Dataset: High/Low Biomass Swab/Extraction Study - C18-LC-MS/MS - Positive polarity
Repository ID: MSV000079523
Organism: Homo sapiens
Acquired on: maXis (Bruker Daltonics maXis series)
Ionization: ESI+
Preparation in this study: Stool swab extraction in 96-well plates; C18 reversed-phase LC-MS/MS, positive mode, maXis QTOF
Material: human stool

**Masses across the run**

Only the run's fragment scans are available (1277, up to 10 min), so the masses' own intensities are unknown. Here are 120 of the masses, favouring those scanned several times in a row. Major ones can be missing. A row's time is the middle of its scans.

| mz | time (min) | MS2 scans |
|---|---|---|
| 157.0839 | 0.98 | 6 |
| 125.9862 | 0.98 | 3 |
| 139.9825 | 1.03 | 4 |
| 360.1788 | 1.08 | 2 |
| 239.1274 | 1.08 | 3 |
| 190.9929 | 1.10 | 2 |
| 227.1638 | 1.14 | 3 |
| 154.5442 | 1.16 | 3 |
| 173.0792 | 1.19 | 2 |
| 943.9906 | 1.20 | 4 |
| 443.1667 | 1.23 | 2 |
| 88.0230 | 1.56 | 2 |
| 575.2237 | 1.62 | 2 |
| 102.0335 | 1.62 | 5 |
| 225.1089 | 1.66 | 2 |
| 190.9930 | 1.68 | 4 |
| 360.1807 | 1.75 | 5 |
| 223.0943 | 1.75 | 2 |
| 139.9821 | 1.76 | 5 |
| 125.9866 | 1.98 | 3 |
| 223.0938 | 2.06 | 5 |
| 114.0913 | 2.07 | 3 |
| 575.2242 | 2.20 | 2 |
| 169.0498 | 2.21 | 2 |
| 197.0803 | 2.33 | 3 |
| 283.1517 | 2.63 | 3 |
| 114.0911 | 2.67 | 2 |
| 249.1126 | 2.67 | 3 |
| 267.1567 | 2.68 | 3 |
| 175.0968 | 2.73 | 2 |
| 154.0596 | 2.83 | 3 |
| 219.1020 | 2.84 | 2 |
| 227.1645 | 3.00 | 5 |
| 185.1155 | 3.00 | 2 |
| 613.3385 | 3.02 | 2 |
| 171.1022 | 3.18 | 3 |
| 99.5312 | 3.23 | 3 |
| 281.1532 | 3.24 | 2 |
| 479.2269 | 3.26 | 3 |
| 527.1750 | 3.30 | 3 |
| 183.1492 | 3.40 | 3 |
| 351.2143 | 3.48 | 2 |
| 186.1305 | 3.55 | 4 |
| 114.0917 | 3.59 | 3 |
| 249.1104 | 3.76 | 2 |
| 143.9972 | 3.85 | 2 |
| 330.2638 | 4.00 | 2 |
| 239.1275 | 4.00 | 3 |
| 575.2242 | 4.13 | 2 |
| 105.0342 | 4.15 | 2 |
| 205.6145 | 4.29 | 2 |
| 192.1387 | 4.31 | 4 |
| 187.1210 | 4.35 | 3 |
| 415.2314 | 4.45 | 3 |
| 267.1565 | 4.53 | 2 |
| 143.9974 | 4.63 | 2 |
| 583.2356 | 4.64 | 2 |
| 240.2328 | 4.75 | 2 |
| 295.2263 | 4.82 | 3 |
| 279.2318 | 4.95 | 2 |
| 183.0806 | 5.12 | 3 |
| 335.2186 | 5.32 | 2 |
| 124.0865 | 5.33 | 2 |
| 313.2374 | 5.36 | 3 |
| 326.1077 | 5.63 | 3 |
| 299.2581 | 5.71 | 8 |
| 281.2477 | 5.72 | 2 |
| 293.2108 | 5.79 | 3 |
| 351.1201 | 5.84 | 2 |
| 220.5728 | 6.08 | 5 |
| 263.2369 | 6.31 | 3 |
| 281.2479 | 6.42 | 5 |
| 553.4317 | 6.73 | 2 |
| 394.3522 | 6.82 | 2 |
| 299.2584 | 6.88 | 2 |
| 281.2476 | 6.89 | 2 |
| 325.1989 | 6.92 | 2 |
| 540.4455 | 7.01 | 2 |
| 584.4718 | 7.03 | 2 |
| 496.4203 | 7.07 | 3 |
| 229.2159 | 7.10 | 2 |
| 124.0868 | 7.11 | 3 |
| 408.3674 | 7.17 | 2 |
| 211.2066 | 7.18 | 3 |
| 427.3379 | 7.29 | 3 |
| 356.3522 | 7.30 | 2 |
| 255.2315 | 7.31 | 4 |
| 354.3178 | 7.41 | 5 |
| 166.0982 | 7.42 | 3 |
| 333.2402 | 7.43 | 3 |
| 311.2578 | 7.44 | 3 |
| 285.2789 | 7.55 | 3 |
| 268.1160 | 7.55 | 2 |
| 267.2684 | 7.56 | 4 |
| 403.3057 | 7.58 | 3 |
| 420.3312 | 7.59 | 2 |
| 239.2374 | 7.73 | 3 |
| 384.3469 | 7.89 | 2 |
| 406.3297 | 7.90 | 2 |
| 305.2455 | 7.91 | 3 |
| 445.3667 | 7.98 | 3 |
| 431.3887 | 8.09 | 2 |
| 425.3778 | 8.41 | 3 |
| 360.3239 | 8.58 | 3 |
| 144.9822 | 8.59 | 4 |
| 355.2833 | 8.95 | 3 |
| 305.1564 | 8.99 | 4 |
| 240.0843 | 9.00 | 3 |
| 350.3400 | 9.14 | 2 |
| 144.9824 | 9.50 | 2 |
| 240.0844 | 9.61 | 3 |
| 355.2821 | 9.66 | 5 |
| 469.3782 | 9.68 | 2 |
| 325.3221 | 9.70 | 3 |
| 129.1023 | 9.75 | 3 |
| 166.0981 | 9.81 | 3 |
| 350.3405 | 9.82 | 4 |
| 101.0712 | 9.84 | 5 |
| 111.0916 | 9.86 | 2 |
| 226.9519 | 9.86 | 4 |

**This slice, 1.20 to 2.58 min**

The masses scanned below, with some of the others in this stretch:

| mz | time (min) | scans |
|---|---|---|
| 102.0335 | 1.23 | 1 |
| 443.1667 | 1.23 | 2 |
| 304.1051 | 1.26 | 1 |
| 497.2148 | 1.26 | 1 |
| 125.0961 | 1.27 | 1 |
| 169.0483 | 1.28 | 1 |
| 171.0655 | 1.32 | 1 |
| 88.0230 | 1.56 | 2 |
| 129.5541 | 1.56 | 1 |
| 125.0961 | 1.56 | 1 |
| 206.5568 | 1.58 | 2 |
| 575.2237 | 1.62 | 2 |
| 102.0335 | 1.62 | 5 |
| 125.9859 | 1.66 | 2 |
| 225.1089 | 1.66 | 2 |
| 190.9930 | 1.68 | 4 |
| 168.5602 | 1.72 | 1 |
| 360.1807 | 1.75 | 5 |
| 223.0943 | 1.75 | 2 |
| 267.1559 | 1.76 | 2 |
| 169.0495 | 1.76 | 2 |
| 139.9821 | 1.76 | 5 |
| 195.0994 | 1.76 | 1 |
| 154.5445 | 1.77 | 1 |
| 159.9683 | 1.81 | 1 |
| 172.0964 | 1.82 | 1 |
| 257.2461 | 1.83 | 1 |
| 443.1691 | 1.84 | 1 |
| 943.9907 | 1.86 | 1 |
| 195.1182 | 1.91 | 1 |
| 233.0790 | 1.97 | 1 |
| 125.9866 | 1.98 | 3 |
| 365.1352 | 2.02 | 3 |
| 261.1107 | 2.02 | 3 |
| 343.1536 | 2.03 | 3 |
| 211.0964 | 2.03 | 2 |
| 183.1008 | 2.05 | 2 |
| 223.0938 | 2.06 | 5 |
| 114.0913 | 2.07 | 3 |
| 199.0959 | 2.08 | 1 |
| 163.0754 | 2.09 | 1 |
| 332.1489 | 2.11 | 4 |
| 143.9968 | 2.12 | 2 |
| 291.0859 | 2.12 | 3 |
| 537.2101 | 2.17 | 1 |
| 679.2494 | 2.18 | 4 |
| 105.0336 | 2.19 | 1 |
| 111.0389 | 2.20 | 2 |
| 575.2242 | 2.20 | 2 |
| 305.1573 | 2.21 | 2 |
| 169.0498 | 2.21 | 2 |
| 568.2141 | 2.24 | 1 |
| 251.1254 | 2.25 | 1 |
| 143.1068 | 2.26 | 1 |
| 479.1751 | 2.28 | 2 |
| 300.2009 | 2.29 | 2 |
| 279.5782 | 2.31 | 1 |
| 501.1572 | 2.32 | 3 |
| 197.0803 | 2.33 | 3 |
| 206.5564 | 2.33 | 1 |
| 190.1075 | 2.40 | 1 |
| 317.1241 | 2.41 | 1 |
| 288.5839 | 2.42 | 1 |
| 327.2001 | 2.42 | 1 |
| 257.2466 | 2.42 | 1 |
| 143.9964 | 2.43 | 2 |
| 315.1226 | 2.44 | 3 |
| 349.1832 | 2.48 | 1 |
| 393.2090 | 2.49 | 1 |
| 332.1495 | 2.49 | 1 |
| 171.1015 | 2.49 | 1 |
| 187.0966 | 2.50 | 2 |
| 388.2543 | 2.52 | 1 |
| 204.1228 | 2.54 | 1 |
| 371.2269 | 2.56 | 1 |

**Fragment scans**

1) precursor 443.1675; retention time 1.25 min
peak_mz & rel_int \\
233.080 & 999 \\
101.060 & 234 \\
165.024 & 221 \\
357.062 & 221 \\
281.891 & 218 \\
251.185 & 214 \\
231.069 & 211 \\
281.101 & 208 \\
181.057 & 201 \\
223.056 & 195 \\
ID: Tentative composition C22H28NaO8+. This ion alone may not settle the call. Some main peaks are unassigned, so the spectrum may be mixed.

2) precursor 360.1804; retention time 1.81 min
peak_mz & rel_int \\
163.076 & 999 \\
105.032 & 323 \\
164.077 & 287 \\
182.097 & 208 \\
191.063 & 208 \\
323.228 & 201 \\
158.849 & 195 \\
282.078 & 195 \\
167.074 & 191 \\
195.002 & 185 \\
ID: Tentative composition C20H26NO5+. Some main peaks are unassigned, so the spectrum may be mixed.

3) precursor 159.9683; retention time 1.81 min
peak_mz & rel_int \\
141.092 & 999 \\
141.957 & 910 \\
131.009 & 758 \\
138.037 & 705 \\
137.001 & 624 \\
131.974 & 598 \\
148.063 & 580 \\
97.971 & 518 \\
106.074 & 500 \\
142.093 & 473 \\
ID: Mass differences fit H2O to 141.957, CO to 131.974.

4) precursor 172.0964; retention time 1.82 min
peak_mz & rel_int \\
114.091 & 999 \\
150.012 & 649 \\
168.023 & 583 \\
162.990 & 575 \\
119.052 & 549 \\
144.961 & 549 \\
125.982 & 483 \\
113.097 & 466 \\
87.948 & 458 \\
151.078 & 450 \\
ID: Tentative composition C8H14NO3+. This ion alone may not settle the call. Some main peaks are unassigned, so the spectrum may be mixed.

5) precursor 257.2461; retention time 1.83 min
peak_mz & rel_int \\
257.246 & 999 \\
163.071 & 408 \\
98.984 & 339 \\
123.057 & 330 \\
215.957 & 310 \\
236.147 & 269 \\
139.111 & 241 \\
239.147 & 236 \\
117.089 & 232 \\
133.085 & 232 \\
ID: Tentative composition C16H33O2+. This scan alone may not settle the call. Some main peaks are unassigned, so the spectrum may be mixed.

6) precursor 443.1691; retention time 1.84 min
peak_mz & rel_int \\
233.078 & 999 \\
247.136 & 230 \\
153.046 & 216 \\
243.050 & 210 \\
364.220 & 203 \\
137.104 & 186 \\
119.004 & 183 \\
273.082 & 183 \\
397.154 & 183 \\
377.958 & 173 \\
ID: Tentative composition C22H28NaO8+. This ion alone may not settle the call. Some main peaks are unassigned, so the spectrum may be mixed.

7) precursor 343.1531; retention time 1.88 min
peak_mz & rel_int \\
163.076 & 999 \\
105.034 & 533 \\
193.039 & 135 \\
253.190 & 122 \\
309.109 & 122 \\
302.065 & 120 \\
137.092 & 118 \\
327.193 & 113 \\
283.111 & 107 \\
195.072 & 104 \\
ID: [M+H]+ of C20H22O5; a weak lead is Di(propylene glycol) dibenzoate, CC(COCC(C)OC(=O)c1ccccc1)OC(=O)c1ccccc1 or something close to it. Estimated probability 0.64.
Candidates for C20H22O5 [M+H]+, with the chance of each:
  43% Di(propylene glycol) dibenzoate, CC(COCC(C)OC(=O)c1ccccc1)OC(=O)c1ccccc1
  18% 2-(2-benzoyloxypropoxy)propyl benzoate, CC(COC(=O)c1ccccc1)OCC(C)OC(=O)c1ccccc1
  9% 3-(3-benzoyloxypropoxy)propyl benzoate, O=C(OCCCOCCCOC(=O)c1ccccc1)c1ccccc1
  30% not listed
Peak formulas, by exact mass:
  105.034: C7H5O+
  163.076: C10H11O2+ (C10H12O3 lost)

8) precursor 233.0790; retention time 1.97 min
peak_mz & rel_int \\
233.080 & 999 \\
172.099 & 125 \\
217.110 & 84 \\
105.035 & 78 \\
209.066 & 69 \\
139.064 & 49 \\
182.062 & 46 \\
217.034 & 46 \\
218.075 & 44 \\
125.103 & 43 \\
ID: Tentative composition C11H14NaO4+. This ion alone may not settle the call.

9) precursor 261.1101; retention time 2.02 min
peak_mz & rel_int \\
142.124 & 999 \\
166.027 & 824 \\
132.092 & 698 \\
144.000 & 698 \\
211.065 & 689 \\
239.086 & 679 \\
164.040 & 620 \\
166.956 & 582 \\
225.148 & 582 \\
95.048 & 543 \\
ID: Fragments with one fitting formula: 142.124 C8H16NO+.

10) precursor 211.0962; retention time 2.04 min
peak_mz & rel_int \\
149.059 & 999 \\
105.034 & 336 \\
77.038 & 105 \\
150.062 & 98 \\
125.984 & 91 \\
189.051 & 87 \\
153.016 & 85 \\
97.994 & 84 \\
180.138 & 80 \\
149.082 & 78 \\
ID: Tentatively 2-(2-Hydroxyethoxy)ethyl benzoate, O=C(OCCOCCO)c1ccccc1 (C11H14O4, [M+H]+). Estimated probability 0.64.
Candidates for C11H14O4 [M+H]+, with the chance of each:
  64% 2-(2-Hydroxyethoxy)ethyl benzoate, O=C(OCCOCCO)c1ccccc1
  36% not listed
Peak formulas, by exact mass:
  77.038: C6H5+ (C5H10O4 lost)
  105.034: C7H5O+ (C4H10O3 lost)
  149.059: C9H9O2+ (C2H6O2 lost)

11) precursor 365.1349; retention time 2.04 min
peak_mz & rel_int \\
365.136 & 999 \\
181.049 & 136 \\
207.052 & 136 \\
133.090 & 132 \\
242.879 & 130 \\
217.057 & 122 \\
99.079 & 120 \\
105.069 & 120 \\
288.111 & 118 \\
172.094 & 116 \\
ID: Tentative composition C20H22NaO5+. This ion alone may not settle the call.

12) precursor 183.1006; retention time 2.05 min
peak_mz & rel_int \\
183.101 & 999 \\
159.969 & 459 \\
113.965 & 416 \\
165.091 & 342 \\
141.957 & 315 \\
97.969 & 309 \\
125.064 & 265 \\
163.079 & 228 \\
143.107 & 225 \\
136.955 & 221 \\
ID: The ion is C10H15O3+. This scan alone may not settle the call. Some main peaks are unassigned, so the spectrum may be mixed.

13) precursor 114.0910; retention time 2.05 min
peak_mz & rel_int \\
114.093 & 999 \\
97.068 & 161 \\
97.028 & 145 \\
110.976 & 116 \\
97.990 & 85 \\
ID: Tentative composition C6H12NO+.

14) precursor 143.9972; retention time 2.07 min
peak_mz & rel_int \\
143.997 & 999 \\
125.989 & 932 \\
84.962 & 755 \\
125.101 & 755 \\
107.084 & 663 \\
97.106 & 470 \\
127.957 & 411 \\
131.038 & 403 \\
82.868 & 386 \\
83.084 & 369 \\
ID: Likely inorganic or metal-containing ion. This scan alone may not settle the call. Estimated probability 0.52.

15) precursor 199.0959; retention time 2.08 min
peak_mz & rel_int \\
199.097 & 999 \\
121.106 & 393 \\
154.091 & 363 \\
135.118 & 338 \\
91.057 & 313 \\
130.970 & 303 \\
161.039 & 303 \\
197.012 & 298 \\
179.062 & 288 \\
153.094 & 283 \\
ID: Tentative composition C10H15O4+. This scan alone may not settle the call. Some main peaks are unassigned, so the spectrum may be mixed.

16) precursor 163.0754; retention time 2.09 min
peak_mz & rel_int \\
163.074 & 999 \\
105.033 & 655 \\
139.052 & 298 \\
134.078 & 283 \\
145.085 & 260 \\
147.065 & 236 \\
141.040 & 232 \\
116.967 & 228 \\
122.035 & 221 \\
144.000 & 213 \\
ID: Tentative composition C10H11O2+. Possibly formed in the source. Some main peaks are unassigned, so the spectrum may be mixed.

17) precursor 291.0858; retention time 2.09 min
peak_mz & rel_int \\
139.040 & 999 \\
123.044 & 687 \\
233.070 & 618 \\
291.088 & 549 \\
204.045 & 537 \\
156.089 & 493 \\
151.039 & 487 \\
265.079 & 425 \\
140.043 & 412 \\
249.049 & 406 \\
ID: The ion is C15H15O6+. This scan alone may not settle the call. Some main peaks are unassigned, so the spectrum may be mixed.

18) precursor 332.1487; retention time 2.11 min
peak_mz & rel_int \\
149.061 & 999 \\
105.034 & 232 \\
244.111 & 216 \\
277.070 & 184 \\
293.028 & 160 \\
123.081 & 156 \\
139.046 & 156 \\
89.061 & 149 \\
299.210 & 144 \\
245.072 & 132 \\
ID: Tentative composition C18H22NO5+. This scan alone may not settle the call.

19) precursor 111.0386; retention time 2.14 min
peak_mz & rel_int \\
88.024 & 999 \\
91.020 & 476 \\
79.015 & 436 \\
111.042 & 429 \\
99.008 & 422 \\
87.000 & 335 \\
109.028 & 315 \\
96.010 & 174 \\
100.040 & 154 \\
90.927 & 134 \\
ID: Unassigned.

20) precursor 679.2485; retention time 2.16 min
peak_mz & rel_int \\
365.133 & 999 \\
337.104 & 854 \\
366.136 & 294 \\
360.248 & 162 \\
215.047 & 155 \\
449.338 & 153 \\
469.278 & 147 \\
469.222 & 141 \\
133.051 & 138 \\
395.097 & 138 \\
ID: Tentative composition C35H35N8O5S+. Estimated probability 0.57.
Candidates for C35H34N8O5S [M+H]+, with the chance of each:
  20% [C-]#[N+]C(=Cc1cc2c(s1)-c1ccc(N(C)CCOC(=O)NCc3ccc(COc4nc(N)nc5nc[nH]c45)cc3)cc1C2(C)C)C(=O)OC
  7% COC(=O)C(C#N)=Cc1cc2c(s1)-c1ccc(N(C)CCOC(=O)NCc3ccc(COc4nc(N)nc5nc[nH]c45)cc3)cc1C2(C)C
  73% not listed

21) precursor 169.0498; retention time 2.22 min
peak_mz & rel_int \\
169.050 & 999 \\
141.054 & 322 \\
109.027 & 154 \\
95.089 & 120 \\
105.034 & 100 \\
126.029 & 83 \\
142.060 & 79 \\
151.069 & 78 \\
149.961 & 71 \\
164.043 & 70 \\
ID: Tentative composition C8H9O4+.

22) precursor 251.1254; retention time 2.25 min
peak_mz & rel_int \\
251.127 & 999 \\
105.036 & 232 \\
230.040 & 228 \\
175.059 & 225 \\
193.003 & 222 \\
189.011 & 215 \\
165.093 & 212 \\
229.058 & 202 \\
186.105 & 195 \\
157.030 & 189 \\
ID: Tentative composition C12H20NaO4+. This ion alone may not settle the call. Some main peaks are unassigned, so the spectrum may be mixed.

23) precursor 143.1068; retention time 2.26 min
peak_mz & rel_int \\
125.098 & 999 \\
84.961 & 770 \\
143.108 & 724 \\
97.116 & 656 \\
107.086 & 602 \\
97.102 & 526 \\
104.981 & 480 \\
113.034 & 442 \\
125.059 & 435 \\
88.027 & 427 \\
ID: The ion is C8H15O2+.

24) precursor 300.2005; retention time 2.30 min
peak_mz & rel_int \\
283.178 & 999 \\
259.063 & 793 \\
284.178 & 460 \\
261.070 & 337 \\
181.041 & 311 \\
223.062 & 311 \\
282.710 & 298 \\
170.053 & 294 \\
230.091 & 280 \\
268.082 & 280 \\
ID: Tentative composition C12H30NO7+. This scan alone may not settle the call. Some main peaks are unassigned, so the spectrum may be mixed.

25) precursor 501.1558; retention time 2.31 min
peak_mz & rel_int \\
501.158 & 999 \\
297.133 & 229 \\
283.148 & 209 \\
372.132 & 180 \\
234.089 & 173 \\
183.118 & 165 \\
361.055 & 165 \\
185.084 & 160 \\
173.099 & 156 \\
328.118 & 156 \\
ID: Tentative composition C20H30NaO13+. This ion alone may not settle the call. Estimated probability 0.63.
Peak formulas, by exact mass:
  183.118: C14H15+
  501.158: C20H30NaO13+ precursor

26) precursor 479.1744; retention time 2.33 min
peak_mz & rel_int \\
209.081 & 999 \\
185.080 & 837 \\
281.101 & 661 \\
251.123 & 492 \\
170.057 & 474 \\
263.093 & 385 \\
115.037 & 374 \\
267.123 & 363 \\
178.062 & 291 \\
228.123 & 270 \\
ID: The ion is C20H31O13+. This scan alone may not settle the call.

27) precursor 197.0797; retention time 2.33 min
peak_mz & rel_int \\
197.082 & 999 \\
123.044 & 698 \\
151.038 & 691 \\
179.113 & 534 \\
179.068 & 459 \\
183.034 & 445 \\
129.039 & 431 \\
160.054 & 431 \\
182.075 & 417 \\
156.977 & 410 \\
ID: The ion is C10H13O4+. This scan alone may not settle the call. Some main peaks are unassigned, so the spectrum may be mixed.

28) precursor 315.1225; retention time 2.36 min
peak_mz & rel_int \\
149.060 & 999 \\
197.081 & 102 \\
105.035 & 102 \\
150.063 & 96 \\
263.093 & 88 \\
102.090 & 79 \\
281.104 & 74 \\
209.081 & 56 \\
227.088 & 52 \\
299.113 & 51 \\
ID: Tentative composition C18H19O5+. Estimated probability 0.59.
Candidates for C18H18O5 [M+H]+, with the chance of each:
  21% Diethylene glycol dibenzoate, O=C(OCCOCCOC(=O)c1ccccc1)c1ccccc1
  79% not listed
Peak formulas, by exact mass:
  105.035: C7H5O+
  149.060: C9H9O2+ (C9H10O3 lost)
  197.081: C10H13O4+ (C8H6O lost)
  209.081: C11H13O4+ (C7H6O lost)
  263.093: C14H15O5+ (C4H4 lost)

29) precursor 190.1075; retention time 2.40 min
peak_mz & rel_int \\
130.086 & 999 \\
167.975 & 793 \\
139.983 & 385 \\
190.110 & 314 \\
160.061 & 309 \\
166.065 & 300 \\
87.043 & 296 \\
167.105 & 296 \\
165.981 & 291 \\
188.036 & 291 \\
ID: Tentative composition C8H16NO4+. Some main peaks are unassigned, so the spectrum may be mixed.

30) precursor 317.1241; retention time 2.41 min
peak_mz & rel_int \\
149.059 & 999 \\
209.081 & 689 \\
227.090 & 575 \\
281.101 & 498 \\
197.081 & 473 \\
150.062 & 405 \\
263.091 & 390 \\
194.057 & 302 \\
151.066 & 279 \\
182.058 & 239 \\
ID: Likely formula C14H20O8 ([M+H]+, ion C14H21O8+). Estimated probability 0.86.
Peak formulas, by exact mass:
  149.059: C9H9O2+ (C5H12O6 lost)
  197.081: C10H13O4+ (C4H8O4 lost)
  209.081: C11H13O4+ (C3H8O4 lost)
  227.090: C11H15O5+ (C3H6O3 lost)
  263.091: C14H15O5+ (3 H2O lost)
  281.101: C14H17O6+ (2 H2O lost)

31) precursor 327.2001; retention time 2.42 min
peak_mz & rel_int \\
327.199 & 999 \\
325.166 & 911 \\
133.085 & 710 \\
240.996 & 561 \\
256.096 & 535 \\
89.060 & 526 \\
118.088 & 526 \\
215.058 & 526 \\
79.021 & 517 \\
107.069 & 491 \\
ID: Tentative composition C14H31O8+. This scan alone may not settle the call. Some main peaks are unassigned, so the spectrum may be mixed.

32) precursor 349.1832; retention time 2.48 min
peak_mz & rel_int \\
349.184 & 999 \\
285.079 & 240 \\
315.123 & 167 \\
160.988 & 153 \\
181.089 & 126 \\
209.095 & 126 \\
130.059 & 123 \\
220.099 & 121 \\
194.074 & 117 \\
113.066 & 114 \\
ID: Tentative composition C14H30NaO8+. This ion alone may not settle the call.

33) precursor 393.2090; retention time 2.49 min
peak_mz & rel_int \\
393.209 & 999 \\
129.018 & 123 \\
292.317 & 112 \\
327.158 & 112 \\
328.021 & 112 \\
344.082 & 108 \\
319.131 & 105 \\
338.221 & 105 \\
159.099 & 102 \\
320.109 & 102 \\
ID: Tentative composition C16H34NaO9+. This ion alone may not settle the call.

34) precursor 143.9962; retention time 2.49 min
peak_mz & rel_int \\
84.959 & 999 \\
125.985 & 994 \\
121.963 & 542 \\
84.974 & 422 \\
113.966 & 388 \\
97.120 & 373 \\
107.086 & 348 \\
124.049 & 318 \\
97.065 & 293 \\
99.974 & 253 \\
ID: Mass differences fit H2O to 125.985.

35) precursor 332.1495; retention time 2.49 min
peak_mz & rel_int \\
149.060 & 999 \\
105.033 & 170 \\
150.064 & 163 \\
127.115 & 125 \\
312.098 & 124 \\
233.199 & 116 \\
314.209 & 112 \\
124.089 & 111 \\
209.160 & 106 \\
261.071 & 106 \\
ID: Tentative composition C18H22NO5+. Estimated probability 0.59.
Peak formulas, by exact mass:
  105.033: C7H5O+
  149.060: C9H9O2+ (C9H13NO3 lost)

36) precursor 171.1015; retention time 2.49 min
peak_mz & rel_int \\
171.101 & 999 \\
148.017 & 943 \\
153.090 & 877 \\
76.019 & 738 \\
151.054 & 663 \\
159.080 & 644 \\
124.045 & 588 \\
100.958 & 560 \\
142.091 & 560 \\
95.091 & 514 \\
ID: The ion is C9H15O3+. This scan alone may not settle the call. Some main peaks are unassigned, so the spectrum may be mixed.

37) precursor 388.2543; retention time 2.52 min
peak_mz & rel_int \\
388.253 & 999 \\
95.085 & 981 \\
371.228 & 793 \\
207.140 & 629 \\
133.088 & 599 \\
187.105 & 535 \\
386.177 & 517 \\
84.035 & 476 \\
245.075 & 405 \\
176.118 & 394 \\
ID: The ion is C16H38NO9+. This scan alone may not settle the call. Some main peaks are unassigned, so the spectrum may be mixed.

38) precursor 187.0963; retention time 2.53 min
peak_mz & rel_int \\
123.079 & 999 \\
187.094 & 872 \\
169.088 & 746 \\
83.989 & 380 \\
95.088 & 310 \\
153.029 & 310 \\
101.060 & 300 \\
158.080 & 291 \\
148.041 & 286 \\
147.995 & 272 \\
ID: Mass differences fit CH2O2 + H2O to 123.079.

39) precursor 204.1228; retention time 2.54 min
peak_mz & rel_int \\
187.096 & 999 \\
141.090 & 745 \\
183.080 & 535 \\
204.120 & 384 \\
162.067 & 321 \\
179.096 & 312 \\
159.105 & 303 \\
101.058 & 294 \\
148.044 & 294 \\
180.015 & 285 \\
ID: Tentative composition C9H18NO4+. Some main peaks are unassigned, so the spectrum may be mixed.

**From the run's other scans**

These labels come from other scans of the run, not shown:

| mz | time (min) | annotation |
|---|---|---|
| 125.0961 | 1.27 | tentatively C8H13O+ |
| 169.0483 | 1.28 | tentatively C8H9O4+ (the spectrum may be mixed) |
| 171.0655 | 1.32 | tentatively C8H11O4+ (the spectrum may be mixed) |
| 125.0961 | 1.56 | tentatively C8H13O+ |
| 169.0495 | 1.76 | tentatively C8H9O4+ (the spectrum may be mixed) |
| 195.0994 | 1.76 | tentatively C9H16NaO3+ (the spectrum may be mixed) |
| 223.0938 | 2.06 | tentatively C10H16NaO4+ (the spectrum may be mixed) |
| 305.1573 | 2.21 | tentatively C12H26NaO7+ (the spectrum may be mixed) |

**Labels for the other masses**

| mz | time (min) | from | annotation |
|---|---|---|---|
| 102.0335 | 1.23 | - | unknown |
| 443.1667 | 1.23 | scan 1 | tentatively C22H28NaO8+ (the spectrum may be mixed) |
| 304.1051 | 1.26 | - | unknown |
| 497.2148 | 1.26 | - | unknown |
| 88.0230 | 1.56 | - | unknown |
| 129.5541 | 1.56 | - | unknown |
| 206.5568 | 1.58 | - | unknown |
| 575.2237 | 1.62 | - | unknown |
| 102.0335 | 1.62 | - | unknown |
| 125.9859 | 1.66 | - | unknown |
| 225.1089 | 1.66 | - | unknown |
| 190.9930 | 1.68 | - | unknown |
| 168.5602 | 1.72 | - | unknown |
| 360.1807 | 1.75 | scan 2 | tentatively C20H26NO5+ (the spectrum may be mixed) |
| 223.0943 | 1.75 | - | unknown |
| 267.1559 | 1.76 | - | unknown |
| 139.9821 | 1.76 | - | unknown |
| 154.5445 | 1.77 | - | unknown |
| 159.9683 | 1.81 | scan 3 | unknown |
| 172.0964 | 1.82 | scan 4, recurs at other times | tentatively C8H14NO3+ (the spectrum may be mixed) (perhaps background, or a peak's tail) |
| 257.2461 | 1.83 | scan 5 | tentatively C16H33O2+ (the spectrum may be mixed) |
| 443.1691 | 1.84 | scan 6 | tentatively C22H28NaO8+ (the spectrum may be mixed) |
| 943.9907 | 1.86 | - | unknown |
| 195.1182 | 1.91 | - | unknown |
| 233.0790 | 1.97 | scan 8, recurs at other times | tentatively C11H14NaO4+ (perhaps background, or a peak's tail) |
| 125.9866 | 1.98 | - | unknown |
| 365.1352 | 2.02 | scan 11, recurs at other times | tentatively C20H22NaO5+ (perhaps background, or a peak's tail) |
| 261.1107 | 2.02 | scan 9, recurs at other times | unknown (perhaps background, or a peak's tail) |
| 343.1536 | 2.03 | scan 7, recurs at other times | tentatively Di(propylene glycol) dibenzoate or an isomer, C20H22O5 [M+H]+, usually a lab contaminant (perhaps background, or a peak's tail) |
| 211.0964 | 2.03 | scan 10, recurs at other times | tentatively 2-(2-Hydroxyethoxy)ethyl benzoate, C11H14O4 [M+H]+, usually a lab contaminant (perhaps background, or a peak's tail) |
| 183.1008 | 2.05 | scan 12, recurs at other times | probably C10H15O3+ (the spectrum may be mixed) (perhaps background, or a peak's tail) |
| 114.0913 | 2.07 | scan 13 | tentatively C6H12NO+ |
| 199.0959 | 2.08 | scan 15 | tentatively C10H15O4+ (the spectrum may be mixed) |
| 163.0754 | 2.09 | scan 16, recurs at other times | tentatively C10H11O2+ (the spectrum may be mixed) (perhaps background, or a peak's tail) |
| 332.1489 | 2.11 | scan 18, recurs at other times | tentatively C18H22NO5+ (perhaps background, or a peak's tail) |
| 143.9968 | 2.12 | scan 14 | probably an inorganic or metal-containing ion |
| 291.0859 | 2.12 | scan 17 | probably C15H15O6+ (the spectrum may be mixed) |
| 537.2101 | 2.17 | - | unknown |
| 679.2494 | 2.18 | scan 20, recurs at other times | tentatively C35H35N8O5S+ (perhaps background, or a peak's tail) |
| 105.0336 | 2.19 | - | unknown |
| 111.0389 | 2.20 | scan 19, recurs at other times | unknown (perhaps background, or a peak's tail) |
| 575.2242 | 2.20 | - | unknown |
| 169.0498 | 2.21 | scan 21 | tentatively C8H9O4+ |
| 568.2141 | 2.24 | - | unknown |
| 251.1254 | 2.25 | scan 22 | tentatively C12H20NaO4+ (the spectrum may be mixed) |
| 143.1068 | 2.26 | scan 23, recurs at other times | probably C8H15O2+ (perhaps background, or a peak's tail) |
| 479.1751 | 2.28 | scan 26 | probably C20H31O13+ |
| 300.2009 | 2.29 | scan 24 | tentatively C12H30NO7+ (the spectrum may be mixed) |
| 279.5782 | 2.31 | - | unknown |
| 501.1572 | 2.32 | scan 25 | tentatively C20H30NaO13+ |
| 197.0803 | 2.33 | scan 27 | probably C10H13O4+ (the spectrum may be mixed) |
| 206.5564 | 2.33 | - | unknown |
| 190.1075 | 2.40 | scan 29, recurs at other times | tentatively C8H16NO4+ (the spectrum may be mixed) (perhaps background, or a peak's tail) |
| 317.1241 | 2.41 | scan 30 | probably C14H20O8 [M+H]+ |
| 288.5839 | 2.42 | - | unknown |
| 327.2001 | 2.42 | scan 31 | tentatively C14H31O8+ (the spectrum may be mixed) |
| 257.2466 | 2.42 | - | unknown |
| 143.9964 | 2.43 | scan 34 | unknown |
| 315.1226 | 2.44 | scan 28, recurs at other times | tentatively C18H19O5+ (perhaps background, or a peak's tail) |
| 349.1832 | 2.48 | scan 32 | tentatively C14H30NaO8+ |
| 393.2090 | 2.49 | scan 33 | tentatively C16H34NaO9+ |
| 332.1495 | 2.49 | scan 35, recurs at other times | tentatively C18H22NO5+ (perhaps background, or a peak's tail) |
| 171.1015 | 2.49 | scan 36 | probably C9H15O3+ (the spectrum may be mixed) |
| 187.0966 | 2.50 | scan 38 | unknown |
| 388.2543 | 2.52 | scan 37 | probably C16H38NO9+ (the spectrum may be mixed) |
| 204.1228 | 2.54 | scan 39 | tentatively C9H18NO4+ (the spectrum may be mixed) |
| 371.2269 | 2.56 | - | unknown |